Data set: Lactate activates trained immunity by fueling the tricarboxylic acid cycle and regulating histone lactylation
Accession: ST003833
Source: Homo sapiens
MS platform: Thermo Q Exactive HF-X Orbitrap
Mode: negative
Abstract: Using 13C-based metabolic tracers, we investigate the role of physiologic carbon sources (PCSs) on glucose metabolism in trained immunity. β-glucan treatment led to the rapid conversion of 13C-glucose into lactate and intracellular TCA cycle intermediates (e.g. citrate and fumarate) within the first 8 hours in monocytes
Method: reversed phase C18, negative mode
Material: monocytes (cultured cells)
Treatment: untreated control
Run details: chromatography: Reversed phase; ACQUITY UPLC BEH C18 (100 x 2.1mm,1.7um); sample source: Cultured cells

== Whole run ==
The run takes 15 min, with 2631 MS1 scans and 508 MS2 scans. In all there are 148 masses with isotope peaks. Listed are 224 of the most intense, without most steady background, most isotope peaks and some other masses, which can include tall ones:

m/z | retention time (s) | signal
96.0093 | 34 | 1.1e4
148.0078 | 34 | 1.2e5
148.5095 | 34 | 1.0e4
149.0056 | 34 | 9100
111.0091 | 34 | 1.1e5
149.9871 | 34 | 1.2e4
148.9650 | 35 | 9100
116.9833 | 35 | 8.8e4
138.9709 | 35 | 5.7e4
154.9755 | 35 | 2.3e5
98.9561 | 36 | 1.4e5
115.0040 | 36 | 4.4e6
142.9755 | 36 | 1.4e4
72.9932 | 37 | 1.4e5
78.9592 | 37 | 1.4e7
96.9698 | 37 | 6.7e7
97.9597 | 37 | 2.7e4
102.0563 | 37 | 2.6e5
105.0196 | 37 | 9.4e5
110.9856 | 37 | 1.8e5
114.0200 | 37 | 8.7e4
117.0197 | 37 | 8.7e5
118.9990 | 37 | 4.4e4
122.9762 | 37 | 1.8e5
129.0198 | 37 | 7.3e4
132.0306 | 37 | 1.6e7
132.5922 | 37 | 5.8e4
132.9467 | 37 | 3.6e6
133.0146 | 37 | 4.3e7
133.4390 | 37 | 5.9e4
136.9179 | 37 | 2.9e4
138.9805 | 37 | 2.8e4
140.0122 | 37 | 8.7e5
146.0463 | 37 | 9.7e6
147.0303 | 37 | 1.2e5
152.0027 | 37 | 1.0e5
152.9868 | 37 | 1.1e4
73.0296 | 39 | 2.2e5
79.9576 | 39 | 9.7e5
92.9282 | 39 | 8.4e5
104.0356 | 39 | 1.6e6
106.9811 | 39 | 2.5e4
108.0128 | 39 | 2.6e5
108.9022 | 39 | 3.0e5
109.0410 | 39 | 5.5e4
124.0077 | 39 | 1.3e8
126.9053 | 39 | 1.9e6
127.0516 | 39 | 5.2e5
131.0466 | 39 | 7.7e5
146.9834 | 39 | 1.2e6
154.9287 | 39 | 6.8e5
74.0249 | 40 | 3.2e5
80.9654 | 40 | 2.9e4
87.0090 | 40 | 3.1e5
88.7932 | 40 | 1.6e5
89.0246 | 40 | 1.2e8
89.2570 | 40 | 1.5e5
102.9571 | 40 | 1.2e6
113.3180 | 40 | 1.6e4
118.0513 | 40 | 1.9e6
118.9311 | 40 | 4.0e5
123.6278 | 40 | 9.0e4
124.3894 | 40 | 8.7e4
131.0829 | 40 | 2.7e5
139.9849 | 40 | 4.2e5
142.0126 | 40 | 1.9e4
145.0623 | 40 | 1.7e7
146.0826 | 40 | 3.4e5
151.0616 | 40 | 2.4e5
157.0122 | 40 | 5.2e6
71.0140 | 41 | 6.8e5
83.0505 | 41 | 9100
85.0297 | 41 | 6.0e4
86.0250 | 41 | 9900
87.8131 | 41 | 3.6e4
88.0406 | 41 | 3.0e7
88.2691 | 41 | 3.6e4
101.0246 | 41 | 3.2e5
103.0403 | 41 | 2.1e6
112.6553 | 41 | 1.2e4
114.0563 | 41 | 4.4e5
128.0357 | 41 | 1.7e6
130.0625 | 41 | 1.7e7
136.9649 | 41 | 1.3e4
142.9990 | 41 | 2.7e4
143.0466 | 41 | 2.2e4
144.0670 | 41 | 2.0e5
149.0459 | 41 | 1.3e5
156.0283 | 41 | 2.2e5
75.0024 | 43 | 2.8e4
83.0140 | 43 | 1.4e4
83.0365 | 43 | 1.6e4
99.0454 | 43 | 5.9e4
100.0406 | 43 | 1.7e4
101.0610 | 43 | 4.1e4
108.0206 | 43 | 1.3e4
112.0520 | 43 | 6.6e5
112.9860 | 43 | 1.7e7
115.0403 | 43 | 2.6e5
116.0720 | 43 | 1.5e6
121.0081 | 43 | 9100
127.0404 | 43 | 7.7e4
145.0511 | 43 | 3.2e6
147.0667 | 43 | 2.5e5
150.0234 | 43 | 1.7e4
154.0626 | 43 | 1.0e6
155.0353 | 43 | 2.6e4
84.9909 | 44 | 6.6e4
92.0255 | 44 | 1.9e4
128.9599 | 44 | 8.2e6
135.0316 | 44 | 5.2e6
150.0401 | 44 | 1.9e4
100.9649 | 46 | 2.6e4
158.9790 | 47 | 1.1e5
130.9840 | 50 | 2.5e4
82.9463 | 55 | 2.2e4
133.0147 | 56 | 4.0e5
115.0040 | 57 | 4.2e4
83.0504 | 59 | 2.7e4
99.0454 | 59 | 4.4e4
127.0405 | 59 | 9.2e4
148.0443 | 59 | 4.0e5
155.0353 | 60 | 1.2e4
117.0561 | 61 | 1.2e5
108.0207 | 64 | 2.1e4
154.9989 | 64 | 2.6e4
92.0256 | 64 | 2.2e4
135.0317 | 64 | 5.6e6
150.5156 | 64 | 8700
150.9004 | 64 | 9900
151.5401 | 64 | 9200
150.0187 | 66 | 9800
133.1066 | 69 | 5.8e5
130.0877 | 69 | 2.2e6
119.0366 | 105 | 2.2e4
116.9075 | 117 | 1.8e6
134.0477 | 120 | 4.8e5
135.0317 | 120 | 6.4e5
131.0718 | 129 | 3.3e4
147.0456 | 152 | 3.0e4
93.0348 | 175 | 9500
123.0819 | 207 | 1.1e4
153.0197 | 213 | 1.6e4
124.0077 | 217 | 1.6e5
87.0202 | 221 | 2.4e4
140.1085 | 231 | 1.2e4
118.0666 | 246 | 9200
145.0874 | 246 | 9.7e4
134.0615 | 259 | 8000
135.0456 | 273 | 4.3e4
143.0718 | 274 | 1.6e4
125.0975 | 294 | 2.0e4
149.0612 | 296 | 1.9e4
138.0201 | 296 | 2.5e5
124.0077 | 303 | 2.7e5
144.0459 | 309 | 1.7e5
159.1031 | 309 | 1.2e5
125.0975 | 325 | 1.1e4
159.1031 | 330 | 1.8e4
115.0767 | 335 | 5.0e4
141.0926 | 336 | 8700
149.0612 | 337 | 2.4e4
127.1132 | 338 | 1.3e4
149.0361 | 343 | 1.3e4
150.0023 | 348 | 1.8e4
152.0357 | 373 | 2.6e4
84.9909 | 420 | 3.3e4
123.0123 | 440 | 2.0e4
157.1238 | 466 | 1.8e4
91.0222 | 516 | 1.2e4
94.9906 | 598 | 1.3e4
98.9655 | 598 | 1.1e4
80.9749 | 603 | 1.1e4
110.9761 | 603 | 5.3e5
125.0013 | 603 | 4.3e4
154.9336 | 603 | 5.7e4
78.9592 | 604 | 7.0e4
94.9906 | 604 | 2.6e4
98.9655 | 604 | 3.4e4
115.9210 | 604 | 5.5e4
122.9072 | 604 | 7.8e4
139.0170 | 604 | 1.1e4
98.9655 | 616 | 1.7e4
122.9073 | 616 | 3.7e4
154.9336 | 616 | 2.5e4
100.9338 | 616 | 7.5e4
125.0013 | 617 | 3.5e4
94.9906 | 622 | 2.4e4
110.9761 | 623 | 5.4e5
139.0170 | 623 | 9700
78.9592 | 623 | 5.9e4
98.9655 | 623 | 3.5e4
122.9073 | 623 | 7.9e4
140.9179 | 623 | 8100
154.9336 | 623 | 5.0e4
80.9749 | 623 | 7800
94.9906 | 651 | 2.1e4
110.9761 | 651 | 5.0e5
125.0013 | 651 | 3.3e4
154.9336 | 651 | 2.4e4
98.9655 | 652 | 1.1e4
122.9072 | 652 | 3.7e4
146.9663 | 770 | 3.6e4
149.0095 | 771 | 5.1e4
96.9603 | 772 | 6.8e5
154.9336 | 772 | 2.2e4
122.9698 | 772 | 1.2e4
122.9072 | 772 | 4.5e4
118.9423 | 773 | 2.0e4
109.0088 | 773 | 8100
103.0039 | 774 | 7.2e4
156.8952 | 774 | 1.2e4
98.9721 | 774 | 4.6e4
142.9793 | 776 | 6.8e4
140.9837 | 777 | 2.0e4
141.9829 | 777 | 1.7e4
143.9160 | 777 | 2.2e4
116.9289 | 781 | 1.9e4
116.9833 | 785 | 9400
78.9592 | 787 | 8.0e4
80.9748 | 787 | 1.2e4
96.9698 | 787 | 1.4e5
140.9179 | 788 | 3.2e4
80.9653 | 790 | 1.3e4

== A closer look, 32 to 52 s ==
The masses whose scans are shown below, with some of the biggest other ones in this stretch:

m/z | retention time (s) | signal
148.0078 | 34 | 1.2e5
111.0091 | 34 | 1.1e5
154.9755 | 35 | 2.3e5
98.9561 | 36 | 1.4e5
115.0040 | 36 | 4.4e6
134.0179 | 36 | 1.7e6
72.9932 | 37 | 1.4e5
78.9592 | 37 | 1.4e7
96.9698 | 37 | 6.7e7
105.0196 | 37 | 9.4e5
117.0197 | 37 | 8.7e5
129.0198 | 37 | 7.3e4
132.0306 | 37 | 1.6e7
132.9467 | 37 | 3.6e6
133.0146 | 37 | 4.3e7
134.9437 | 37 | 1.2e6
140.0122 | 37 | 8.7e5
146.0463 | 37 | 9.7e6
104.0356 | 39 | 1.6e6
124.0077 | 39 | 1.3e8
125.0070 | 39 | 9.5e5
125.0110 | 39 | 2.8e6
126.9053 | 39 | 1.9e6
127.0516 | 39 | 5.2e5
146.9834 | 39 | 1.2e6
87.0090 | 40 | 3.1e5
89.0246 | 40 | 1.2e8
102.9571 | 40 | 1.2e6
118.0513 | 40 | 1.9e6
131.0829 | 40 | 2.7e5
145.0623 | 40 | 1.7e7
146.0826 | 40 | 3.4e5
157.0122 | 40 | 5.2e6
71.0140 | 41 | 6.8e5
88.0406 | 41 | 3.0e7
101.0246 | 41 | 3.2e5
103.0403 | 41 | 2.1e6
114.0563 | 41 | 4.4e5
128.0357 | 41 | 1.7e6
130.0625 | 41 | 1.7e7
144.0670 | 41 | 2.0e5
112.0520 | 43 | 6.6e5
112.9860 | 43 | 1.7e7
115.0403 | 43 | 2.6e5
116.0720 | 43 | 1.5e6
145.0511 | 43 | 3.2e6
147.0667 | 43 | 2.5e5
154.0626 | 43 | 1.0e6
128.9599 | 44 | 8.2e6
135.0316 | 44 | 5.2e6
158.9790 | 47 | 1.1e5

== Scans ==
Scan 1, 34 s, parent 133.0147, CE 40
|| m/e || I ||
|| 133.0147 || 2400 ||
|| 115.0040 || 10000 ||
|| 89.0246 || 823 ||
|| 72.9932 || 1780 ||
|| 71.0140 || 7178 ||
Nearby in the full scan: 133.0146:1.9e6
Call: The ion is C4H5O5-. (p = 0.92).
Peak formulas, by exact mass:
133.0147 C4H5O5- (precursor)
115.0040 C4H3O4- loss of H2O
89.0246 C3H5O3- loss of CO2
72.9932 C2HO3- loss of C2H4O2
71.0140 C3H3O2- loss of CH2O3

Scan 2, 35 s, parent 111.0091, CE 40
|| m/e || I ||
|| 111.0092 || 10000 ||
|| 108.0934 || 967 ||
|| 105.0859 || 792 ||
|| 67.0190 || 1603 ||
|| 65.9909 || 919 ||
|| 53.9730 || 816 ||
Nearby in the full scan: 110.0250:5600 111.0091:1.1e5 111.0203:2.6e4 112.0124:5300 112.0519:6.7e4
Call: Likely formula C5H4O3 ([M-H]-, ion C5H3O3-).

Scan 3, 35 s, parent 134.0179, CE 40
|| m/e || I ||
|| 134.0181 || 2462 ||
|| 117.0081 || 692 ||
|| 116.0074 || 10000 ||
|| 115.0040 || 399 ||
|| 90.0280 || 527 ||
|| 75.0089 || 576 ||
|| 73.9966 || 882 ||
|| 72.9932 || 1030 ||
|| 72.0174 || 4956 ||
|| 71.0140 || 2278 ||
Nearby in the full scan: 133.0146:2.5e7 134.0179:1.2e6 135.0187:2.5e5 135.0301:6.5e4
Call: The ion is C4H5O5-. What was isolated is the M+1 isotope of that ion.

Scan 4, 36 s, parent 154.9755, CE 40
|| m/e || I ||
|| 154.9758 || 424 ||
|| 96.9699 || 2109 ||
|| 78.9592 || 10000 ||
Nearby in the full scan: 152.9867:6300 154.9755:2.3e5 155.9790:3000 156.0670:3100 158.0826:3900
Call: [M-H]- of C2H5O6P, probably 2-Phosphoglycolic Acid, O=C(O)COP(=O)(O)O. (p = 0.82). Class: Organic phosphoric acids and derivatives.
Candidates for C2H5O6P [M-H]-, with the chance of each:
2-Phosphoglycolic Acid, O=C(O)COP(=O)(O)O: 82%
none of these: 18%
Peak formulas, by exact mass:
154.9758 C2H4O6P- (precursor)
96.9699 H2O4P- dihydrogen phosphate
78.9592 O3P- metaphosphate

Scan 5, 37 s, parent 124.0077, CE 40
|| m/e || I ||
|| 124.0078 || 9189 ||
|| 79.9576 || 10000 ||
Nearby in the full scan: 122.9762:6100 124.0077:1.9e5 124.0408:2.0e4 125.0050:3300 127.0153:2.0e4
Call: Tentatively Taurine, NCCS(=O)(=O)O (C2H7NO3S, [M-H]-). (p = 0.62). Class: Organic sulfonic acids and derivatives.
Candidates for C2H7NO3S [M-H]-, with the chance of each:
Taurine, NCCS(=O)(=O)O: 62%
none of these: 38%

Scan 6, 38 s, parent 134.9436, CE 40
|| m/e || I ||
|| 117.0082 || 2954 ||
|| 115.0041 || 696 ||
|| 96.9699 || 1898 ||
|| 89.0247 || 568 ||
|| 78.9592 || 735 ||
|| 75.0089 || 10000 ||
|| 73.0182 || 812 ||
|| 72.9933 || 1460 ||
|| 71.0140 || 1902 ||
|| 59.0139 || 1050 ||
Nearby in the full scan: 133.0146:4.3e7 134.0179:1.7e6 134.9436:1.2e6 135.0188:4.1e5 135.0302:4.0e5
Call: Not annotated.

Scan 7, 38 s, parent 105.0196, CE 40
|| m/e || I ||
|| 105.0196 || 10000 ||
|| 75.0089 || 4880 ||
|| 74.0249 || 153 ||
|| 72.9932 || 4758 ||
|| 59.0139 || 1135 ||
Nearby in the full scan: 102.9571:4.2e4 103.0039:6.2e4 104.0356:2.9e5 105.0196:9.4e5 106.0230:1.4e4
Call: Ion formula probably C3H5O4-. This spectrum alone may not be enough to confirm it. (p = 0.66).
Peak formulas, by exact mass:
105.0196 C3H5O4- (precursor)
75.0089 C2H3O3- loss of CH2O
72.9932 C2HO3- loss of CH4O
59.0139 C2H3O2- loss of CH2O2

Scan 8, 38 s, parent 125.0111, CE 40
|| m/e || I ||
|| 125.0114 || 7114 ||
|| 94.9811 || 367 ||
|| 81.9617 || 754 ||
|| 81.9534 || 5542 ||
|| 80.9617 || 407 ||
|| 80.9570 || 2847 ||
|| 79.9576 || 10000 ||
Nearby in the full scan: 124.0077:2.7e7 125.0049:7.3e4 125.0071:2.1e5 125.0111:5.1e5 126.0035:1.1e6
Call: [M-H]- of C2H7NO3S, probably Taurine, NCCS(=O)(=O)O. What was isolated is the M+1 isotope of that ion. (p = 0.84)

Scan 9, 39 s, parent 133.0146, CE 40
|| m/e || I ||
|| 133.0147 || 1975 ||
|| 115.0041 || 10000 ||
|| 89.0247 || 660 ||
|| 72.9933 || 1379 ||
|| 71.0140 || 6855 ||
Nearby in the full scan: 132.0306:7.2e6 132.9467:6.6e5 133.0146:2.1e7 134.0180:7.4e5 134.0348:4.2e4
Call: The ion is C4H5O5-. (p = 0.92).
Peak formulas, by exact mass:
133.0147 C4H5O5- (precursor)
115.0041 C4H3O4- loss of H2O
89.0247 C3H5O3- loss of CO2
72.9933 C2HO3- loss of C2H4O2
71.0140 C3H3O2- loss of CH2O3

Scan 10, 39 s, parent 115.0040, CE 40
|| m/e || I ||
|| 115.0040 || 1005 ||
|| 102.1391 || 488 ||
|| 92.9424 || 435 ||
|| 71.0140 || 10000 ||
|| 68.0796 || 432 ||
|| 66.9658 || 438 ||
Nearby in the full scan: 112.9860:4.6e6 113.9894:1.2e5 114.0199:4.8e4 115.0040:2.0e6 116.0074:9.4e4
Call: Elutes with scan 1, which has this ion among its fragments, so it may be a piece broken off in the ion source. Without that clue: The ion is C4H3O4-. May be an in-source fragment. (p = 1.00).
Peak formulas, by exact mass:
115.0040 C4H3O4- (precursor)
71.0140 C3H3O2- loss of CO2

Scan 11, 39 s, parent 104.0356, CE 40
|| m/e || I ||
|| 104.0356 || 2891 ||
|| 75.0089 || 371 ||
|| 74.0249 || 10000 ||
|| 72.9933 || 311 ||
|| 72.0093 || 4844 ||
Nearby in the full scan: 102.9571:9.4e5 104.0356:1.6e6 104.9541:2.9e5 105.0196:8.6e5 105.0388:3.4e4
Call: [M-H]- of C3H7NO3, probably SERINE, NC(CO)C(=O)O. (p = 0.80). Class: Carboxylic acids and derivatives.
Candidates for C3H7NO3 [M-H]-, with the chance of each:
SERINE, NC(CO)C(=O)O: 80%
2,3-dihydroxypropanamide, NC(=O)C(O)CO: 5%
none of these: 15%
Peak formulas, by exact mass:
104.0356 C3H6NO3- (precursor)
74.0249 C2H4NO2- glycinate
72.0093 C2H2NO2- loss of CH4O

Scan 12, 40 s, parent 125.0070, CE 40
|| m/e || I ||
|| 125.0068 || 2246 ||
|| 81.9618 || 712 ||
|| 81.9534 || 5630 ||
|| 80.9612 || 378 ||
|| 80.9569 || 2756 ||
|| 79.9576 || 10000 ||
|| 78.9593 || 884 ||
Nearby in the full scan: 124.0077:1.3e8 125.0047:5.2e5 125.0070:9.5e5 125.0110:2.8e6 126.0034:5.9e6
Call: Reads as inorganic or metal-containing ion. (p = 0.80) The spectrum may be mixed.

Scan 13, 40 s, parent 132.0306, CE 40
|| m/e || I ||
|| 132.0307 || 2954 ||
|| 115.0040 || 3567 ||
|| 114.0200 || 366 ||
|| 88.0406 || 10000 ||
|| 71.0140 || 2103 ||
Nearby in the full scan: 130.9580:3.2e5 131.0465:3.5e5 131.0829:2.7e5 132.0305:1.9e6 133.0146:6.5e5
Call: Tentatively Aspartic acid, NC(CC(=O)O)C(=O)O (C4H7NO4, [M-H]-). (p = 0.55). Class: Carboxylic acids and derivatives.
Candidates for C4H7NO4 [M-H]-, with the chance of each:
Aspartic acid, NC(CC(=O)O)C(=O)O: 55%
none of these: 45%
Peak formulas, by exact mass:
132.0307 C4H6NO4- (precursor)
115.0040 C4H3O4- loss of NH3
88.0406 C3H6NO2- loss of CO2
71.0140 C3H3O2- loss of CH3NO2

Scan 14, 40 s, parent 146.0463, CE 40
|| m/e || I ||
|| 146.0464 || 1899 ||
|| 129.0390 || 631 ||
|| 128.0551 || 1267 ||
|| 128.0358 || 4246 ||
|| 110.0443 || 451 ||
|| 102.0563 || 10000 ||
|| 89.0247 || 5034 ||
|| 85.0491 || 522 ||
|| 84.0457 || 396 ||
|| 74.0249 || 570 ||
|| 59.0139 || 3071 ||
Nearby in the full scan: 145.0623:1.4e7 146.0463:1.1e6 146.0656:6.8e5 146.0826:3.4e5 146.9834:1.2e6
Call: Likely formula C5H9NO4 ([M-H]-, ion C5H8NO4-). (p = 0.86) The spectrum may be mixed.
Candidates for C5H9NO4 [M-H]-, with the chance of each:
glutamic acid, NC(CCC(=O)O)C(=O)O: 18%
threo-beta-Methylaspartic acid, CC(C(=O)O)C(N)C(=O)O: 7%
3-Aminopentanedioic acid, NC(CC(=O)O)CC(=O)O: 4%
none of these: 71%
Peak formulas, by exact mass:
146.0464 C5H8NO4- (precursor)
128.0358 C5H6NO3- loss of H2O
102.0563 C4H8NO2- loss of CO2
89.0247 C3H5O3- loss of C2H3NO
74.0249 C2H4NO2- loss of C3H4O2
59.0139 C2H3O2- loss of C3H5NO2

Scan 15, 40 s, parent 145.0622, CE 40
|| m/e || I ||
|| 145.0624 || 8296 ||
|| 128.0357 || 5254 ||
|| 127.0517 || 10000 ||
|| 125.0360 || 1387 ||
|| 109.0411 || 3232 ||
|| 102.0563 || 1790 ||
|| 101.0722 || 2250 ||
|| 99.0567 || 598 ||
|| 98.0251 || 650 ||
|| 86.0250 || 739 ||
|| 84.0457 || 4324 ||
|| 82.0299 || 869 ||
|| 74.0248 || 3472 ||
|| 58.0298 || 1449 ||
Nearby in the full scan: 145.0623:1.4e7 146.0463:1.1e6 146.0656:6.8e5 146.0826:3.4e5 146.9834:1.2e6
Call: The ion is C5H9N2O3-. (p = 0.92).
Peak formulas, by exact mass:
145.0624 C5H9N2O3- (precursor)
128.0357 C5H6NO3- loss of NH3
127.0517 C5H7N2O2- loss of H2O
109.0411 C5H5N2O- loss of 2 H2O
102.0563 C4H8NO2- loss of HNCO
101.0722 C4H9N2O- loss of CO2
99.0567 C4H7N2O- loss of CH2O2
98.0251 C4H4NO2- loss of CH5NO
86.0250 C3H4NO2- loss of C2H5NO
84.0457 C4H6NO- loss of CH3NO2
82.0299 C4H4NO- loss of CH5NO2
74.0248 C2H4NO2- loss of C3H5NO
58.0298 C2H4NO- loss of C3H5NO2

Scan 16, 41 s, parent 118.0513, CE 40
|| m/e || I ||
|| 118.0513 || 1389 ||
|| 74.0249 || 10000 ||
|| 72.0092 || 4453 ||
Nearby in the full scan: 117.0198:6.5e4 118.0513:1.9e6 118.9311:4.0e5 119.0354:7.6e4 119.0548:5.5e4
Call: [M-H]- of C4H9NO3, probably threonine, CC(O)C(N)C(=O)O. (p = 0.73).
Candidates for C4H9NO3 [M-H]-, with the chance of each:
threonine, CC(O)C(N)C(=O)O: 73%
2,3-dihydroxybutanamide, CC(O)C(O)C(N)=O: 16%
none of these: 11%
Peak formulas, by exact mass:
118.0513 C4H8NO3- (precursor)
74.0249 C2H4NO2- glycinate
72.0092 C2H2NO2- loss of C2H6O

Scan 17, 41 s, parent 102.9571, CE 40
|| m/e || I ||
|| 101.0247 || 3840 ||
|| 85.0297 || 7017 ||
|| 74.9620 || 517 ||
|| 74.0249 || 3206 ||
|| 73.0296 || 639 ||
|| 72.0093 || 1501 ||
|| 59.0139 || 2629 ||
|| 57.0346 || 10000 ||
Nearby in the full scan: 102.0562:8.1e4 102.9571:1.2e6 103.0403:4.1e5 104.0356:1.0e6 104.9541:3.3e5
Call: Not annotated.

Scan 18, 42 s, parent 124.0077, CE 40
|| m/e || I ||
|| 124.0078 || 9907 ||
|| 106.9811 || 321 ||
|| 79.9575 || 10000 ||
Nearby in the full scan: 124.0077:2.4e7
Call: Tentatively Taurine, NCCS(=O)(=O)O (C2H7NO3S, [M-H]-). (p = 0.62).
Candidates for C2H7NO3S [M-H]-, with the chance of each:
Taurine, NCCS(=O)(=O)O: 62%
none of these: 38%

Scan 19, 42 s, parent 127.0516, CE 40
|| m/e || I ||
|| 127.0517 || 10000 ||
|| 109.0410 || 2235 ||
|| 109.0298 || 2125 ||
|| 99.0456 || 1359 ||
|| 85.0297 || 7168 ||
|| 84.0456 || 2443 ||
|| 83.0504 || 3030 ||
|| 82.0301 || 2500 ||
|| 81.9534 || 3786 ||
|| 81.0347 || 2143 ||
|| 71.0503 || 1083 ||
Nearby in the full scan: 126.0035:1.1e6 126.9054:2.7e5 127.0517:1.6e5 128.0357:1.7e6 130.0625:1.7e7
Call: Comes out with scan 15, whose fragments include this mass, so it may be a piece broken off in the ion source. Going by this scan only: Likely formula C5H8N2O2 ([M-H]-, ion C5H7N2O2-). (p = 0.97).
Candidates for C5H8N2O2 [M-H]-, with the chance of each:
Pyroglutamic acid amide, NC(=O)C1CCC(=O)N1: 26%
5,6-dihydro thymine, CC1CNC(=O)NC1=O: 16%
1,3-Diazepane-2,4-dione, O=C1CCCNC(=O)N1: 8%
pyroglutamine, NC1CCC(=O)NC1=O: 4%
none of these: 46%
Peak formulas, by exact mass:
127.0517 C5H7N2O2- (precursor)
109.0410 C5H5N2O- loss of H2O
85.0297 C4H5O2- loss of CH2N2
84.0456 C4H6NO- loss of HNCO
82.0301 C4H4NO- loss of CH3NO
71.0503 C4H7O- loss of CN2O

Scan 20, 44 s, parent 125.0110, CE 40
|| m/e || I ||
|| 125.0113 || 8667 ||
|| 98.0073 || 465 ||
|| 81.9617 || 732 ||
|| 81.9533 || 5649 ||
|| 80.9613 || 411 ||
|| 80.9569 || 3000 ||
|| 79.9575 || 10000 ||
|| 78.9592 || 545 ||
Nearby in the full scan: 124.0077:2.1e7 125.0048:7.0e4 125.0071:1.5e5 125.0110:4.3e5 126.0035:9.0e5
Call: [M-H]- of C2H7NO3S, probably Taurine, NCCS(=O)(=O)O. What was isolated is the M+1 isotope of that ion. (p = 0.86)

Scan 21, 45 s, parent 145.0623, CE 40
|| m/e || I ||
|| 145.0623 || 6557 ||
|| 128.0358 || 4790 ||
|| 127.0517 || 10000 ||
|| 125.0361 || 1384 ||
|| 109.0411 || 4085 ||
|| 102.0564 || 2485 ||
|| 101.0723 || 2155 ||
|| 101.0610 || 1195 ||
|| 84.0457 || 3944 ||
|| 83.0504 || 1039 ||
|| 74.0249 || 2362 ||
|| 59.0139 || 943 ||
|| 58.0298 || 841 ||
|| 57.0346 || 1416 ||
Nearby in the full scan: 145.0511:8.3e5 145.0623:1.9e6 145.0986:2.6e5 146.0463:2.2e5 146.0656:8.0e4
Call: C5H10N2O3, seen as [M-H]-. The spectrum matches Glutamine, NC(=O)CCC(N)C(=O)O (MSI level 2). The spectrum does not separate it from Ala-gly (CC(N)C(=O)NCC(=O)O). (Organic acids and derivatives > Carboxylic acids and derivatives).
Peak formulas, by exact mass:
145.0623 C5H9N2O3- (precursor)
128.0358 C5H6NO3- loss of NH3
127.0517 C5H7N2O2- loss of H2O
109.0411 C5H5N2O- loss of 2 H2O
102.0564 C4H8NO2- loss of HNCO
101.0723 C4H9N2O- loss of CO2
84.0457 C4H6NO- loss of CH3NO2
74.0249 C2H4NO2- loss of C3H5NO
59.0139 C2H3O2- loss of C3H6N2O
58.0298 C2H4NO- loss of C3H5NO2
57.0346 C3H5O- loss of C2H4N2O2

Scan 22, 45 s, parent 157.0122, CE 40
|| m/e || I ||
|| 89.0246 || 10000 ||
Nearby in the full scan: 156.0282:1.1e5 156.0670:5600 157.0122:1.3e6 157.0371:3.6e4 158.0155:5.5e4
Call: Ion formula probably C5H2N4NaO-. This ion alone may not settle the call. Some main peaks are unassigned, so the spectrum may be mixed.

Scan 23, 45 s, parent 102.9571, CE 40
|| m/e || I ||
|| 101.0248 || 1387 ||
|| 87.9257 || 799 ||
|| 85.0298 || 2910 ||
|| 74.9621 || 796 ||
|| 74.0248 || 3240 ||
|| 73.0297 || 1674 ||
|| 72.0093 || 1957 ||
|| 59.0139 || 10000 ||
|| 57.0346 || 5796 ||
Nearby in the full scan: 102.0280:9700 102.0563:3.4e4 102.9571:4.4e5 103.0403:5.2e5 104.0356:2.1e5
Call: Unassigned. The spectrum may be mixed.

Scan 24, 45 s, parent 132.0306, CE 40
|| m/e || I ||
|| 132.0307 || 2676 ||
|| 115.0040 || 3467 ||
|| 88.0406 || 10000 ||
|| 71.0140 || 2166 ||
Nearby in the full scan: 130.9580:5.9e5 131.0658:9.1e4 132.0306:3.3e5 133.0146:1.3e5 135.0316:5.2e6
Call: Aspartic acid, NC(CC(=O)O)C(=O)O; C4H7NO4, [M-H]-. No standard was run. (p = 0.97).
Candidates for C4H7NO4 [M-H]-, with the chance of each:
Aspartic acid, NC(CC(=O)O)C(=O)O: 97%
none of these: 3%
Peak formulas, by exact mass:
132.0307 C4H6NO4- (precursor)
115.0040 C4H3O4- loss of NH3
88.0406 C3H6NO2- loss of CO2
71.0140 C3H3O2- loss of CH3NO2

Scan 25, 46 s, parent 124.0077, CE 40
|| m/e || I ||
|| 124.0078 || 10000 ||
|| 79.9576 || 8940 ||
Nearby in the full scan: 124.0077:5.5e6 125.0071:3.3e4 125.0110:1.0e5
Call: Tentatively Taurine, NCCS(=O)(=O)O (C2H7NO3S, [M-H]-). (p = 0.62). Class: Organic sulfonic acids and derivatives.
Candidates for C2H7NO3S [M-H]-, with the chance of each:
Taurine, NCCS(=O)(=O)O: 62%
none of these: 38%

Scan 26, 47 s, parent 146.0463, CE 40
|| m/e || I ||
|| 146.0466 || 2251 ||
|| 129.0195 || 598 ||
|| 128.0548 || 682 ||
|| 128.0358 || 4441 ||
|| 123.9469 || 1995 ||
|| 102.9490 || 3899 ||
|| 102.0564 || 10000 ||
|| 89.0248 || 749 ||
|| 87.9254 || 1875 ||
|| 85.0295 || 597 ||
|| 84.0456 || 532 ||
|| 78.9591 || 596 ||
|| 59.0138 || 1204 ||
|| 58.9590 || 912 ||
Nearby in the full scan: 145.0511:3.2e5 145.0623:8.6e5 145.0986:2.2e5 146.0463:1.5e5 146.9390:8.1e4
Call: [M-H]- of C5H9NO4, probably glutamic acid, NC(CCC(=O)O)C(=O)O. (p = 0.87). Class: Carboxylic acids and derivatives.
Candidates for C5H9NO4 [M-H]-, with the chance of each:
glutamic acid, NC(CCC(=O)O)C(=O)O: 87%
none of these: 13%
Peak formulas, by exact mass:
146.0466 C5H8NO4- (precursor)
129.0195 C5H5O4- loss of NH3
128.0358 C5H6NO3- loss of H2O
102.0564 C4H8NO2- loss of CO2
89.0248 C3H5O3- loss of C2H3NO
85.0295 C4H5O2- loss of CH3NO2
84.0456 C4H6NO- loss of CH2O3
59.0138 C2H3O2- acetate or sugar cross-ring ion

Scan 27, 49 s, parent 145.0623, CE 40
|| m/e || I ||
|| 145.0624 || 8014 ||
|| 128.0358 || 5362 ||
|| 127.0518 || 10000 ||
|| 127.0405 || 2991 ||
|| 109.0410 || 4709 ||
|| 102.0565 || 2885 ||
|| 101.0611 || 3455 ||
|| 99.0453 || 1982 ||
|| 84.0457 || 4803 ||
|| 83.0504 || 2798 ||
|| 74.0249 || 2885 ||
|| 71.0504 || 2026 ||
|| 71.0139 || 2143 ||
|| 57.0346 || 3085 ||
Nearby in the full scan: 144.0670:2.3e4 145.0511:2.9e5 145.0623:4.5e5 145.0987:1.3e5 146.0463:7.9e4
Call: The ion is C5H9N2O3-. (p = 1.00). Class: Carboxylic acids and derivatives.
Peak formulas, by exact mass:
145.0624 C5H9N2O3- (precursor)
128.0358 C5H6NO3- loss of NH3
127.0518 C5H7N2O2- loss of H2O
109.0410 C5H5N2O- loss of 2 H2O
102.0565 C4H8NO2- loss of HNCO
84.0457 C4H6NO- loss of CH3NO2
74.0249 C2H4NO2- loss of C3H5NO
71.0504 C4H7O- loss of CH2N2O2
71.0139 C3H3O2- loss of C2H6N2O
57.0346 C3H5O- loss of C2H4N2O2

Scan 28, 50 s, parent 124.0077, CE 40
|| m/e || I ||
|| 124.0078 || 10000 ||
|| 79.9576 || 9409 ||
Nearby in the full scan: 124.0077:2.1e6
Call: Tentatively Taurine, NCCS(=O)(=O)O (C2H7NO3S, [M-H]-). (p = 0.62). Class: Organic sulfonic acids and derivatives.
Candidates for C2H7NO3S [M-H]-, with the chance of each:
Taurine, NCCS(=O)(=O)O: 62%
none of these: 38%

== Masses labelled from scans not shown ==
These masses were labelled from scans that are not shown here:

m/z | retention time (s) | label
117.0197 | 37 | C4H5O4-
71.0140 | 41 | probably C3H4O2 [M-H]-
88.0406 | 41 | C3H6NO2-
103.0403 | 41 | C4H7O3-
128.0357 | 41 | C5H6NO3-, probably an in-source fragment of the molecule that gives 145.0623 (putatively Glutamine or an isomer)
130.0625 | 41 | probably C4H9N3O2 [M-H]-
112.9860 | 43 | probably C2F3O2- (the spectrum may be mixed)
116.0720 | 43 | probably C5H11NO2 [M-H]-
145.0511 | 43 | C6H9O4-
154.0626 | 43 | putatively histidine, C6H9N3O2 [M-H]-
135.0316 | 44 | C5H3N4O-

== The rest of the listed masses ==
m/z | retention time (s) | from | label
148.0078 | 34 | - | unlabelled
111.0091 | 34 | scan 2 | probably C5H4O3 [M-H]-
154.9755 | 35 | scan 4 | likely 2-Phosphoglycolic Acid, C2H5O6P [M-H]-
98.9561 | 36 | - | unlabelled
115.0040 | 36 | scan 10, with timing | C4H3O4-, probably an in-source fragment of the molecule that gives 132.0306 (Aspartic acid)
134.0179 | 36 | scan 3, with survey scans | probably an isotope peak of 133.0146
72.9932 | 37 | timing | probably an in-source fragment of the molecule that gives 133.0146 (C4H5O5-)
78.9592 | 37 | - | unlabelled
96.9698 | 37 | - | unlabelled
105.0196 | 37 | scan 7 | tentatively C3H5O4-
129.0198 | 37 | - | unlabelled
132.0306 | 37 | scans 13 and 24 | Aspartic acid, C4H7NO4 [M-H]-
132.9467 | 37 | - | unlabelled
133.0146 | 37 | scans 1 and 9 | C4H5O5-
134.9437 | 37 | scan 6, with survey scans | probably an isotope peak of 132.9467
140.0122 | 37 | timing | probably [M+Cl]- of the molecule that gives 104.0356 (likely SERINE)
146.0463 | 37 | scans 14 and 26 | likely glutamic acid, C5H9NO4 [M-H]-
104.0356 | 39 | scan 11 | likely SERINE, C3H7NO3 [M-H]-
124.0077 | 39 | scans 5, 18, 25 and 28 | tentatively Taurine, C2H7NO3S [M-H]-
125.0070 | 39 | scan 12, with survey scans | probably an isotope peak of 124.0077
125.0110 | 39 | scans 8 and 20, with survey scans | probably an isotope peak of 124.0077
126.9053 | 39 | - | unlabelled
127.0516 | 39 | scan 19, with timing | probably [M-H-H2O]- of the molecule that gives 145.0623 (putatively Glutamine or an isomer)
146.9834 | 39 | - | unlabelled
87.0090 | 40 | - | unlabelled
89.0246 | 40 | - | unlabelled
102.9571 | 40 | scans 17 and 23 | unlabelled
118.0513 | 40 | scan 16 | likely threonine, C4H9NO3 [M-H]-
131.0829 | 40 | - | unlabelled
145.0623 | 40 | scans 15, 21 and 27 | putatively Glutamine or an isomer, C5H10N2O3 [M-H]-
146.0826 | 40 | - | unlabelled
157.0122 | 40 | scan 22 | tentatively C5H2N4NaO- (the spectrum may be mixed)
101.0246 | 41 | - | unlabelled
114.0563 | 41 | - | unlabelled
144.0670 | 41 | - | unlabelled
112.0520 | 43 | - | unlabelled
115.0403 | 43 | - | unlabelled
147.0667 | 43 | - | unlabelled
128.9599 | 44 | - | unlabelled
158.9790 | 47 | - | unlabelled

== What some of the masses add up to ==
- At 37 s, 2 masses probably come from one molecule, Aspartic acid (C4H7NO4): 132.0306 [M-H]- and 115.0040 fragment.
- At 39 s, 2 masses probably come from one molecule, likely SERINE (C3H7NO3): 104.0356 [M-H]- and 140.0122 [M+Cl]-.
- At 40 s, 3 masses probably come from one molecule, putatively Glutamine or an isomer (C5H10N2O3): 145.0623 [M-H]-, 127.0516 [M-H-H2O]- and 128.0357 fragment.